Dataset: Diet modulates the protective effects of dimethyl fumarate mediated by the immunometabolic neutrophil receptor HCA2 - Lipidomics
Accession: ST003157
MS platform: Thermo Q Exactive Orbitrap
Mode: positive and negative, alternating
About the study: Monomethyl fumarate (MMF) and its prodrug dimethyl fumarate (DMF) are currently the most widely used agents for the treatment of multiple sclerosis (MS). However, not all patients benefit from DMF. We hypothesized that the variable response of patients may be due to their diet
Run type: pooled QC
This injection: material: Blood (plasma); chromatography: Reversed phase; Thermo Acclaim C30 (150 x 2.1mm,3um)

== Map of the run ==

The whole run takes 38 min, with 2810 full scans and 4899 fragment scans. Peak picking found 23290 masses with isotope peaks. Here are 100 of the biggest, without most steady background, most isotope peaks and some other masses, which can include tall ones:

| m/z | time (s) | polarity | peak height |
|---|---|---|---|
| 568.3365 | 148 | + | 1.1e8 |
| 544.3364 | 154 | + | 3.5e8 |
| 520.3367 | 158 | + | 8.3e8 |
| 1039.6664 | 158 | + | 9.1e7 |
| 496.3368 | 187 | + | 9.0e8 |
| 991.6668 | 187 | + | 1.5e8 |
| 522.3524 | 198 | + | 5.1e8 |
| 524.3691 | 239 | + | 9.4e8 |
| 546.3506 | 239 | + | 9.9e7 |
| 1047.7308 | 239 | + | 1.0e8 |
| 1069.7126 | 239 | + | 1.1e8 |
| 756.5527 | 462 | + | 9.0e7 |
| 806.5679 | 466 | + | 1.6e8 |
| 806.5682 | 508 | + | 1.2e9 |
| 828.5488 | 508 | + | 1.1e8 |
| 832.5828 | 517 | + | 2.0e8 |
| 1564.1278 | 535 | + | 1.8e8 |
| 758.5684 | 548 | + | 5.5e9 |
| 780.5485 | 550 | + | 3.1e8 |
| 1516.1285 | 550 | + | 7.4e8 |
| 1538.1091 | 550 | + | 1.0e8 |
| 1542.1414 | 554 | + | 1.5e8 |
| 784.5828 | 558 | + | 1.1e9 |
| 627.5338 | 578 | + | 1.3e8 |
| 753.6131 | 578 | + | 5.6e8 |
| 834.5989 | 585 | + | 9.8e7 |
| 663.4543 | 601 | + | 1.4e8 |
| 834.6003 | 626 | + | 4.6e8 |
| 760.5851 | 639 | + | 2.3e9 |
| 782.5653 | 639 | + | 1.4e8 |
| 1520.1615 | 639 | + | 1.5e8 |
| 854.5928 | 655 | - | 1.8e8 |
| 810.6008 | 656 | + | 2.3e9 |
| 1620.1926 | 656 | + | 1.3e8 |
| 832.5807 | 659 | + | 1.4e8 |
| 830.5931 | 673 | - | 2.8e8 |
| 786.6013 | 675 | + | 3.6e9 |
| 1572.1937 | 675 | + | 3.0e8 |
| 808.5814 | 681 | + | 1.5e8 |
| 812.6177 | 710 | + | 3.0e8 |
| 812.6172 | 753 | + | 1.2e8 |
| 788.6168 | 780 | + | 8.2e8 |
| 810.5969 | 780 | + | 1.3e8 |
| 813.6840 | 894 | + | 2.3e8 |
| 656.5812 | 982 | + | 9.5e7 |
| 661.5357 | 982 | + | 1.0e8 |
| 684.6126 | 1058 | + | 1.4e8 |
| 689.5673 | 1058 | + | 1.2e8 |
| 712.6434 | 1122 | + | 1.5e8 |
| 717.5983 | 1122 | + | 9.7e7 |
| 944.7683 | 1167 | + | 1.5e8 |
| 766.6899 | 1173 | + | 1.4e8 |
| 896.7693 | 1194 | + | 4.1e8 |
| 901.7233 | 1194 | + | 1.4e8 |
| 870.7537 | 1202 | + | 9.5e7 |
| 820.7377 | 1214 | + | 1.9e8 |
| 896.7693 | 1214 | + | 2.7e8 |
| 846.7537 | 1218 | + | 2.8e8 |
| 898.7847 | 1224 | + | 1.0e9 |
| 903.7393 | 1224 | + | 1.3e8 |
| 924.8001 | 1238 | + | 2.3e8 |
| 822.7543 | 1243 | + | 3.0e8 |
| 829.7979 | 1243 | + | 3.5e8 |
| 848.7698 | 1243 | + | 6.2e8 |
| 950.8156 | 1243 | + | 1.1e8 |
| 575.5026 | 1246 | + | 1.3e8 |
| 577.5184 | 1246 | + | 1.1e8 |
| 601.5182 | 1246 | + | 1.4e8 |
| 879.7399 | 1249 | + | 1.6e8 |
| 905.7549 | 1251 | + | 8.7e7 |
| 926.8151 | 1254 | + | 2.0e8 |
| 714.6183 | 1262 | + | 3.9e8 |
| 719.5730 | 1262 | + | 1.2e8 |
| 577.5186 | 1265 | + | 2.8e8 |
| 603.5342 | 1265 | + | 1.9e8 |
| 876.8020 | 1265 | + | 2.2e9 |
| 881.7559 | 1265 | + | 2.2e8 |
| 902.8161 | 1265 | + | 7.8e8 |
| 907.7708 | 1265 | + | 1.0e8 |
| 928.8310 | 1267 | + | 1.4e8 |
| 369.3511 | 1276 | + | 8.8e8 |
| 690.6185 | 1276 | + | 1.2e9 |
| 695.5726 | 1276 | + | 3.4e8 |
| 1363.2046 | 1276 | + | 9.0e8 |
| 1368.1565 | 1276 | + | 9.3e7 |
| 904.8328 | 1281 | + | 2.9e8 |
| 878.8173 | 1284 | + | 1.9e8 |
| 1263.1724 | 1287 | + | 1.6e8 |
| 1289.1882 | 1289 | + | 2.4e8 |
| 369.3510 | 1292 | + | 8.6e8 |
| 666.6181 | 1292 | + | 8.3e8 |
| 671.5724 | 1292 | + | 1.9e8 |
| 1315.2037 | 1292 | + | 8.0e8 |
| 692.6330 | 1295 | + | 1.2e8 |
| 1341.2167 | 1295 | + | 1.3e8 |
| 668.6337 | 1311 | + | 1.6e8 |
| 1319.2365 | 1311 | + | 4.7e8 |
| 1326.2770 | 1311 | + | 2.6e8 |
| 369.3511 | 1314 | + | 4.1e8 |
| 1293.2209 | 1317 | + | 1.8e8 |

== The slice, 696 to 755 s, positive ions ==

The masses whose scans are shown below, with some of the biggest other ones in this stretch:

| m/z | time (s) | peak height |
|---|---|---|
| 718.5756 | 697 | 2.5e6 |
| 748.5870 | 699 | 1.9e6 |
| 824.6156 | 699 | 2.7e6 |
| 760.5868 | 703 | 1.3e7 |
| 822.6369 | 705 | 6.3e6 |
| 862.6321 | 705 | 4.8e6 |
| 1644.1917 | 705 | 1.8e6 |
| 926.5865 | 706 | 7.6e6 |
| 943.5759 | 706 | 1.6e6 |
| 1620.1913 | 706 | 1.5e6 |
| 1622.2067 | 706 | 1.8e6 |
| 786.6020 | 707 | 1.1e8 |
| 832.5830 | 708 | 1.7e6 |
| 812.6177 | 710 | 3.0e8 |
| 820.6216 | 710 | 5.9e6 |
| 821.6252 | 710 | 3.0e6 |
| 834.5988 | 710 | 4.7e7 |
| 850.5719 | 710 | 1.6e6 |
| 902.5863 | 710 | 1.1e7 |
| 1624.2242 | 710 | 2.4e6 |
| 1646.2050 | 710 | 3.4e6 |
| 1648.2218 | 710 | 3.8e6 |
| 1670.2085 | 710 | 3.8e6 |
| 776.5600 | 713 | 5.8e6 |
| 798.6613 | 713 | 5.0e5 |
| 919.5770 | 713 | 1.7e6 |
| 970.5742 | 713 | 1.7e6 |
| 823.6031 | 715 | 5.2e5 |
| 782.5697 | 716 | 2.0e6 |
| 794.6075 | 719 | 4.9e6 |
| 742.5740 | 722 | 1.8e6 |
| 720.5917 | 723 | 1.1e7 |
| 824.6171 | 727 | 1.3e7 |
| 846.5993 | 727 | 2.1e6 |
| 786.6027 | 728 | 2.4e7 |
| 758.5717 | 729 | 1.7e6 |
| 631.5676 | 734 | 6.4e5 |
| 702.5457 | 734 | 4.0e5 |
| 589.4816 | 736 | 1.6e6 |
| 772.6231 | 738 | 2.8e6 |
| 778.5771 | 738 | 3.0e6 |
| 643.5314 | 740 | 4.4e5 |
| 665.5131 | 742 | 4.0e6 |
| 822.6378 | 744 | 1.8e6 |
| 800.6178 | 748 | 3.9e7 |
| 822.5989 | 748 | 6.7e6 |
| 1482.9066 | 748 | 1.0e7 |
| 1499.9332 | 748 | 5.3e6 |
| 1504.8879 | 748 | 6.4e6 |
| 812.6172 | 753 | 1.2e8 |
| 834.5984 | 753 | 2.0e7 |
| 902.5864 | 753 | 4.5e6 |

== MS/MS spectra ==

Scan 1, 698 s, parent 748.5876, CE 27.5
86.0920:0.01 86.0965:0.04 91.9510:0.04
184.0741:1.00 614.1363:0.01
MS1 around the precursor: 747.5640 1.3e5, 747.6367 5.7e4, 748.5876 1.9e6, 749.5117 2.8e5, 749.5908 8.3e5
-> PC 33:0, C41H82NO8P, [M+H]+; phosphatidylcholine by its class-specific fragments.
Assigned peaks: 86.0965 C5H12N+; 184.0741 C5H15NO4P+

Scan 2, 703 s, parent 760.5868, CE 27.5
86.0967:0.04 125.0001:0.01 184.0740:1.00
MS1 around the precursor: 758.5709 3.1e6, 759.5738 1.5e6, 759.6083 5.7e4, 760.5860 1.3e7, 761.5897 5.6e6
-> C42H83NO8P+; most likely C42H82NO8P as [M+H]+. No structure assigned. Likely class: Glycerophospholipids.
Assigned peaks: 184.0740 C5H15NO4P+

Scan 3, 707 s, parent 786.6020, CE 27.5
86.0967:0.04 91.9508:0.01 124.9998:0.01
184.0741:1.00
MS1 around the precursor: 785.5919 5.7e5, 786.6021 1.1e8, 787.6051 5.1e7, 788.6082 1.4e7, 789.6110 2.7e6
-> The ion is C44H85NO8P+. Likely class: Glycerophospholipids.
Assigned peaks: 184.0741 C5H15NO4P+

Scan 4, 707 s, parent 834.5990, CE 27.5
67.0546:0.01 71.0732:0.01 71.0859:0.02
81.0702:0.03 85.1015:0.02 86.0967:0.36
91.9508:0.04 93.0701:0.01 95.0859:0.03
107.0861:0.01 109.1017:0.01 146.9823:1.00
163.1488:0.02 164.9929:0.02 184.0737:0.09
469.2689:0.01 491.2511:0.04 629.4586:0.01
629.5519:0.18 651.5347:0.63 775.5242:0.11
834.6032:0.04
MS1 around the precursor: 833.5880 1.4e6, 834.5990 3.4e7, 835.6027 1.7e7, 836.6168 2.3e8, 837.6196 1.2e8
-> The ion is C46H86NNaO8P+. Likely class: Glycerophospholipids.
Assigned peaks: 86.0967 C5H12N+; 146.9823 C2H5NaO4P+; 775.5242 C43H77NaO8P+; 834.6032 precursor

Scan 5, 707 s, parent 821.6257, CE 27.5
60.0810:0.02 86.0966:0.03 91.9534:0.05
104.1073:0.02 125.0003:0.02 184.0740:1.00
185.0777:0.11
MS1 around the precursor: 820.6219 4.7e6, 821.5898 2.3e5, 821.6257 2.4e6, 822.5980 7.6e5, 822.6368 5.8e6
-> Likely the lipid PC O-40:6 (C48H86NO7P, [M+H]+). The selected precursor is its M+1 isotope peak.

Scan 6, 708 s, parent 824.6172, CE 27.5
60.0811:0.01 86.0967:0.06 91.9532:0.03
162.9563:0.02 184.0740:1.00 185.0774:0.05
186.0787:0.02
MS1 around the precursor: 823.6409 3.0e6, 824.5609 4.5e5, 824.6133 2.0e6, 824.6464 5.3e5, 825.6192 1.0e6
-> The ion is C47H87NO8P+. Likely class: Glycerophospholipids.
Assigned peaks: 86.0967 C5H12N+; 184.0740 C5H15NO4P+

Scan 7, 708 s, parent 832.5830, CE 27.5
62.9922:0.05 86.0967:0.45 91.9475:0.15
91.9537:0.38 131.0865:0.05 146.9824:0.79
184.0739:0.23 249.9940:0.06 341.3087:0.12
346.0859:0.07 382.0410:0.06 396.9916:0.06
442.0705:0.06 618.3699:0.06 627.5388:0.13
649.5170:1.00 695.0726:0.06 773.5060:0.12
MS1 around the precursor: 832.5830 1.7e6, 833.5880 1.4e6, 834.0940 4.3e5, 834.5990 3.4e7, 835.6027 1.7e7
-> C46H84NNaO8P+; most likely C46H84NO8P as [M+Na]+. No structure assigned.
Assigned peaks: 86.0967 C5H12N+; 131.0865 C10H11+; 146.9824 C2H5NaO4P+; 773.5060 C43H75NaO8P+

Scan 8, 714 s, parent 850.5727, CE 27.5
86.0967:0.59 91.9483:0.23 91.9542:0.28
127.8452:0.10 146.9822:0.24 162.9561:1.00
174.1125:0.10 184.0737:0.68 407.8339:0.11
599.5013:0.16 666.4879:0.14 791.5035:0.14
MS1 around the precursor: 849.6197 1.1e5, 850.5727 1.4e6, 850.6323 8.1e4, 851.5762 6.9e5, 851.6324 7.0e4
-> Comes out with scan 4, and together they fit one molecule, C46H86NO8P, as [M+Na]+ there and [M+K]+ here. Likely the lipid PC 38:3 (C46H86NO8P, [M+K]+). This ion alone may not settle the call.
Assigned peaks: 86.0967 C5H12N+; 162.9561 C2H5KO4P+; 174.1125 C8H16NO3+; 791.5035 C43H77KO8P+

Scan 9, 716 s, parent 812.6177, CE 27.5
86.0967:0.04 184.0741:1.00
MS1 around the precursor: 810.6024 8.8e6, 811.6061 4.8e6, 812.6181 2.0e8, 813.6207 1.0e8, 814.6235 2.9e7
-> Elutes with scan 8, and the two masses fit one molecule, C46H86NO8P, as [M+K]+ there and [M+H]+ here. The ion is then C46H87NO8P+.
Assigned peaks: 86.0967 C5H12N+; 184.0741 C5H15NO4P+

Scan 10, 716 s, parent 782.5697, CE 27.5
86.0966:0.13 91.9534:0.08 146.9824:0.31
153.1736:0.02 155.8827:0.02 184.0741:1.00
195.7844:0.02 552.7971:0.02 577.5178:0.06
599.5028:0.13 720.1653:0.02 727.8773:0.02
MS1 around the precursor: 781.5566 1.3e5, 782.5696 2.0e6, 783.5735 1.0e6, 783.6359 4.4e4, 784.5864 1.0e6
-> The ion is C42H82NNaO8P+. Likely class: Glycerophospholipids.
Assigned peaks: 86.0966 C5H12N+; 146.9824 C2H5NaO4P+

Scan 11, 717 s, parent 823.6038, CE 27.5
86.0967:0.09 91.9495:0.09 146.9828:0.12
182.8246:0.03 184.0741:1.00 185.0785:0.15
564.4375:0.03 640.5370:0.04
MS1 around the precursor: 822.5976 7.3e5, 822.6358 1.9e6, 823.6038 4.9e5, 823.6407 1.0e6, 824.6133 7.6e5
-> Ion formula probably C47H85NO8P+. The spectrum may be mixed.

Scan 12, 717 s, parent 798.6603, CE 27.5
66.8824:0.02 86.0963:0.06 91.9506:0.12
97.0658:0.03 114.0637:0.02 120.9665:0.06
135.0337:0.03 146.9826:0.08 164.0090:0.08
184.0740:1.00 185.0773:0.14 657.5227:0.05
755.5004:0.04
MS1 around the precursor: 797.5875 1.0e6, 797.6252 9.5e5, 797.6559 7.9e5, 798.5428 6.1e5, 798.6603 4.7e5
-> Likely the lipid SM 41:3;O2 (C46H89N2O6P, [M+H]+). The selected precursor is its M+1 isotope peak. The spectrum may be mixed.

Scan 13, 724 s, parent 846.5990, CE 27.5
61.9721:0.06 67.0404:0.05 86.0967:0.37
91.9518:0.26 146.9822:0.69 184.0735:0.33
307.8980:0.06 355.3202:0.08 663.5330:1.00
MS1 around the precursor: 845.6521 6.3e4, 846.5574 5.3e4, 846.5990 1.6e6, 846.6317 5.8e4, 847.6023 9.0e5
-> Ion formula probably C47H86NNaO8P+.
Assigned peaks: 86.0967 C5H12N+; 146.9822 C2H5NaO4P+; 355.3202 C22H43O3+

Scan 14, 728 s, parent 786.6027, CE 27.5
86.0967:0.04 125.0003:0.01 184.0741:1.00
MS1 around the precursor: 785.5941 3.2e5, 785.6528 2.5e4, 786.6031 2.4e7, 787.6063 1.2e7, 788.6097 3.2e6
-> The ion is C44H85NO8P+. Likely class: Glycerophospholipids.
Assigned peaks: 184.0741 C5H15NO4P+

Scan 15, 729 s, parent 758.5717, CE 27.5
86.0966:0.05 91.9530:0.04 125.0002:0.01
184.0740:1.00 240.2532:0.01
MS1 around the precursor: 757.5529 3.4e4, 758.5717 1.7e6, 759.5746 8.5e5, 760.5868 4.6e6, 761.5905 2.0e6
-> Fragments are those of a phosphatidylcholine. Mass fits PC 34:2, C42H80NO8P, as [M+H]+.
Assigned peaks: 86.0966 C5H12N+; 184.0740 C5H15NO4P+

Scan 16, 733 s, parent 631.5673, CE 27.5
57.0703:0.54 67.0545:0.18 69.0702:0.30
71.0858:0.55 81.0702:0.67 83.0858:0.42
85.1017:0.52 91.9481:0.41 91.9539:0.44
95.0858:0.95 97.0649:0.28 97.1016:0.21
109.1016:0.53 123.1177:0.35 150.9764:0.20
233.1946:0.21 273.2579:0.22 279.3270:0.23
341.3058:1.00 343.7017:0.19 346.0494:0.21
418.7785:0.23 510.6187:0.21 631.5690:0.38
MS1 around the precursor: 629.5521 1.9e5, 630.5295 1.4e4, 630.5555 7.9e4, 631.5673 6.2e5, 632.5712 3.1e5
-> Formula candidates: C41H75O4+ 0.52. Top candidate: [M+H]+ of C41H74O4. Assuming C41H75O4+: fragments: 341.3058 C21H41O3+, 273.2579 C20H33+, 123.1177 C9H15+, 109.1016 C8H13+, 97.1016 C7H13+, 97.0649 C6H9O+, 95.0858 C7H11+, 85.1017 C6H13+, 83.0858 C6H11+, 81.0702 C6H9+, 71.0858 C5H11+, 69.0702 C5H9+, 67.0545 C5H7+, 57.0703 C4H9+.

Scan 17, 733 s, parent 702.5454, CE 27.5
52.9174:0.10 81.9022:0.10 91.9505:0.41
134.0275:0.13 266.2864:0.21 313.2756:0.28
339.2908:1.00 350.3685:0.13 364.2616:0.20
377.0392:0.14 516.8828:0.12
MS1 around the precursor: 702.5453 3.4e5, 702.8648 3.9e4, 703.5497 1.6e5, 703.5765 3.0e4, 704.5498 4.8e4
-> C39H77NO7P+; most likely C39H76NO7P as [M+H]+. No structure assigned. Likely class: Glycerophospholipids.
Assigned peaks: 266.2864 C18H36N+; 313.2756 C19H37O3+; 339.2908 C21H39O3+; 364.2616 C18H39NO4P+

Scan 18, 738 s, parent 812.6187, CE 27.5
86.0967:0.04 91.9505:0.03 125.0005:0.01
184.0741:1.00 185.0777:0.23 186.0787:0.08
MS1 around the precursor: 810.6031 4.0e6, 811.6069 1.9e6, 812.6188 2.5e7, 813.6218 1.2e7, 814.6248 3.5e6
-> This mass peaks at the same time as that of scan 8, and together they fit one molecule, C46H86NO8P, as [M+K]+ there and [M+H]+ here. Lipid: PC 38:3 (C46H86NO8P, [M+H]+).
Assigned peaks: 86.0967 C5H12N+; 184.0741 C5H15NO4P+

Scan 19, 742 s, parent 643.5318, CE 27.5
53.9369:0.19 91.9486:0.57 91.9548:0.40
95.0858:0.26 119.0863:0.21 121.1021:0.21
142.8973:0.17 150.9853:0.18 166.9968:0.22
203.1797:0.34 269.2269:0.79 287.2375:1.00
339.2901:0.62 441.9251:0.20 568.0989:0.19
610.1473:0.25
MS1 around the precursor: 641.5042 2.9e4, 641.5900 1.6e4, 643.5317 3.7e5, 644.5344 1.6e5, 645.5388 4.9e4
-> C41H71O5+; most likely C41H70O5 as [M+H]+. No structure assigned. Likely class: Glycerolipids.
Assigned peaks: 95.0858 C7H11+; 119.0863 C9H11+; 121.1021 C9H13+; 203.1797 C15H23+; 269.2269 C20H29+; 287.2375 C20H31O+; 339.2901 C21H39O3+

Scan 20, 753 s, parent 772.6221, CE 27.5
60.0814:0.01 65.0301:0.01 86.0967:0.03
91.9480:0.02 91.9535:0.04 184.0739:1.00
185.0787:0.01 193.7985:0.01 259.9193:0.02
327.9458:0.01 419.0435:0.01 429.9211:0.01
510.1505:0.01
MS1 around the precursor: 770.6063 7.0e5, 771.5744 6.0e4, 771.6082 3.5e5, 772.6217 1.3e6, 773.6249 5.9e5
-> Lipid: PC O-36:2 (C44H86NO7P, [M+H]+).
Assigned peaks: 184.0739 C5H15NO4P+

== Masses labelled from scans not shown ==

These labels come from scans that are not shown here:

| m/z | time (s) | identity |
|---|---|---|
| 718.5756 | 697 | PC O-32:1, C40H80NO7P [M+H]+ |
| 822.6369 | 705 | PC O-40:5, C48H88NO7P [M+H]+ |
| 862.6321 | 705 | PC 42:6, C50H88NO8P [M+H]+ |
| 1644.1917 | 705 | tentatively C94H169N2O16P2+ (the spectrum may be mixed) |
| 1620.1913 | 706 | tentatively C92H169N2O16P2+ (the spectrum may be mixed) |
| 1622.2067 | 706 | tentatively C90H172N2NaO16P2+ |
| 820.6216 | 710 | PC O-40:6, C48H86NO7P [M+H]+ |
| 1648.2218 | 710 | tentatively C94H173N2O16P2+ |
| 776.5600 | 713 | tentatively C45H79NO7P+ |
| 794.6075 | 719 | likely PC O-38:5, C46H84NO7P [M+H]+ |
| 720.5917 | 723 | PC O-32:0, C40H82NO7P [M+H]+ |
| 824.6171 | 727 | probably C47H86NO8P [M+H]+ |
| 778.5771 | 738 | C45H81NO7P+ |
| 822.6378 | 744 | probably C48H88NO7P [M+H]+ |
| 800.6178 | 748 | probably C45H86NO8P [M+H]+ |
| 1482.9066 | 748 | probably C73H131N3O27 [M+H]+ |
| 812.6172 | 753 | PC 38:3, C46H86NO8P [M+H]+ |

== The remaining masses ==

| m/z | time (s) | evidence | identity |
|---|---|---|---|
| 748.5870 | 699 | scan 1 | PC 33:0, C41H82NO8P [M+H]+ |
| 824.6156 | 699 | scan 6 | C47H87NO8P+ |
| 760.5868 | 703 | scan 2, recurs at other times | probably C42H82NO8P [M+H]+ (perhaps background, or a peak's tail) |
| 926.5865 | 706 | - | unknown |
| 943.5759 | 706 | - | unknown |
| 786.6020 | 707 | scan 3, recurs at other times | C44H85NO8P+ (perhaps background, or a peak's tail) |
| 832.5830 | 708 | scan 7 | probably C46H84NO8P [M+Na]+ |
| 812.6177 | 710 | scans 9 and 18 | PC 38:3, C46H86NO8P [M+H]+ |
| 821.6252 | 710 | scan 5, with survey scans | probably an isotope peak of 820.6216 |
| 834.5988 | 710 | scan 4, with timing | probably [M+Na]+ of the molecule that gives 812.6177 (PC 38:3) |
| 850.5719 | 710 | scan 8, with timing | probably [M+K]+ of the molecule that gives 812.6177 (PC 38:3) |
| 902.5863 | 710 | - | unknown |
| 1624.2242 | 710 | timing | probably [2M+H]+ of the molecule that gives 812.6177 (PC 38:3) |
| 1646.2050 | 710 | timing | probably [2M+Na]+ of the molecule that gives 812.6177 (PC 38:3) |
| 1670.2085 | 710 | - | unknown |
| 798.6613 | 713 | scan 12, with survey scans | probably an isotope peak of 797.6555 |
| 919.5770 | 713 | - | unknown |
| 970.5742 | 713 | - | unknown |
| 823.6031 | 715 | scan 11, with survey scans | probably an isotope peak of 822.5983 |
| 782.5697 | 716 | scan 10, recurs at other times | C42H82NNaO8P+ (perhaps background, or a peak's tail) |
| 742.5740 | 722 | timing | probably [M+Na]+ of the molecule that gives 720.5917 (PC O-32:0) |
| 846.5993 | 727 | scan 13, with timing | probably [M+Na]+ of the molecule that gives 824.6171 (C47H86NO8P) |
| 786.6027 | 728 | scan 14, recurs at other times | C44H85NO8P+ (perhaps background, or a peak's tail) |
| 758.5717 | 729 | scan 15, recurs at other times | PC 34:2, C42H80NO8P [M+H]+ (perhaps background, or a peak's tail) |
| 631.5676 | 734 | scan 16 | unknown |
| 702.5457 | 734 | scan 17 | probably C39H76NO7P [M+H]+ |
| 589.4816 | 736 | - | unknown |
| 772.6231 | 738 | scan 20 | PC O-36:2, C44H86NO7P [M+H]+ |
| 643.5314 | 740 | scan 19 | probably C41H70O5 [M+H]+ |
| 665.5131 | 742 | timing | probably [M+Na]+ of the molecule that gives 643.5314 (C41H70O5) |
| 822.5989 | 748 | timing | probably [M+Na]+ of the molecule that gives 800.6178 (C45H86NO8P) |
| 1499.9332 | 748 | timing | probably [M+NH4]+ of the molecule that gives 1482.9066 (C73H131N3O27) |
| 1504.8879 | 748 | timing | probably [M+Na]+ of the molecule that gives 1482.9066 (C73H131N3O27) |
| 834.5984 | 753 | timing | probably [M+Na]+ of the molecule that gives 812.6172 (PC 38:3) |
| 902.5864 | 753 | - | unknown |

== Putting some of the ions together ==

- At 710 s, 5 masses probably come from one molecule, PC 38:3 (C46H86NO8P): 812.6177 [M+H]+, 834.5988 [M+Na]+, 850.5719 [M+K]+, 1624.2242 [2M+H]+ and 1646.2050 [2M+Na]+.
- At 723 s, 2 masses probably come from one molecule, PC O-32:0 (C40H82NO7P): 720.5917 [M+H]+ and 742.5740 [M+Na]+.
- At 727 s, 2 masses probably come from one molecule, C47H86NO8P: 824.6171 [M+H]+ and 846.5993 [M+Na]+.
- At 740 s, 2 masses probably come from one molecule, C41H70O5: 643.5314 [M+H]+ and 665.5131 [M+Na]+.
- At 748 s, 2 masses probably come from one molecule, C45H86NO8P: 800.6178 [M+H]+ and 822.5989 [M+Na]+.
- At 748 s, 3 masses probably come from one molecule, C73H131N3O27: 1482.9066 [M+H]+, 1504.8879 [M+Na]+ and 1499.9332 [M+NH4]+.
- At 753 s, 2 masses probably come from one molecule, PC 38:3 (C46H86NO8P): 812.6172 [M+H]+ and 834.5984 [M+Na]+.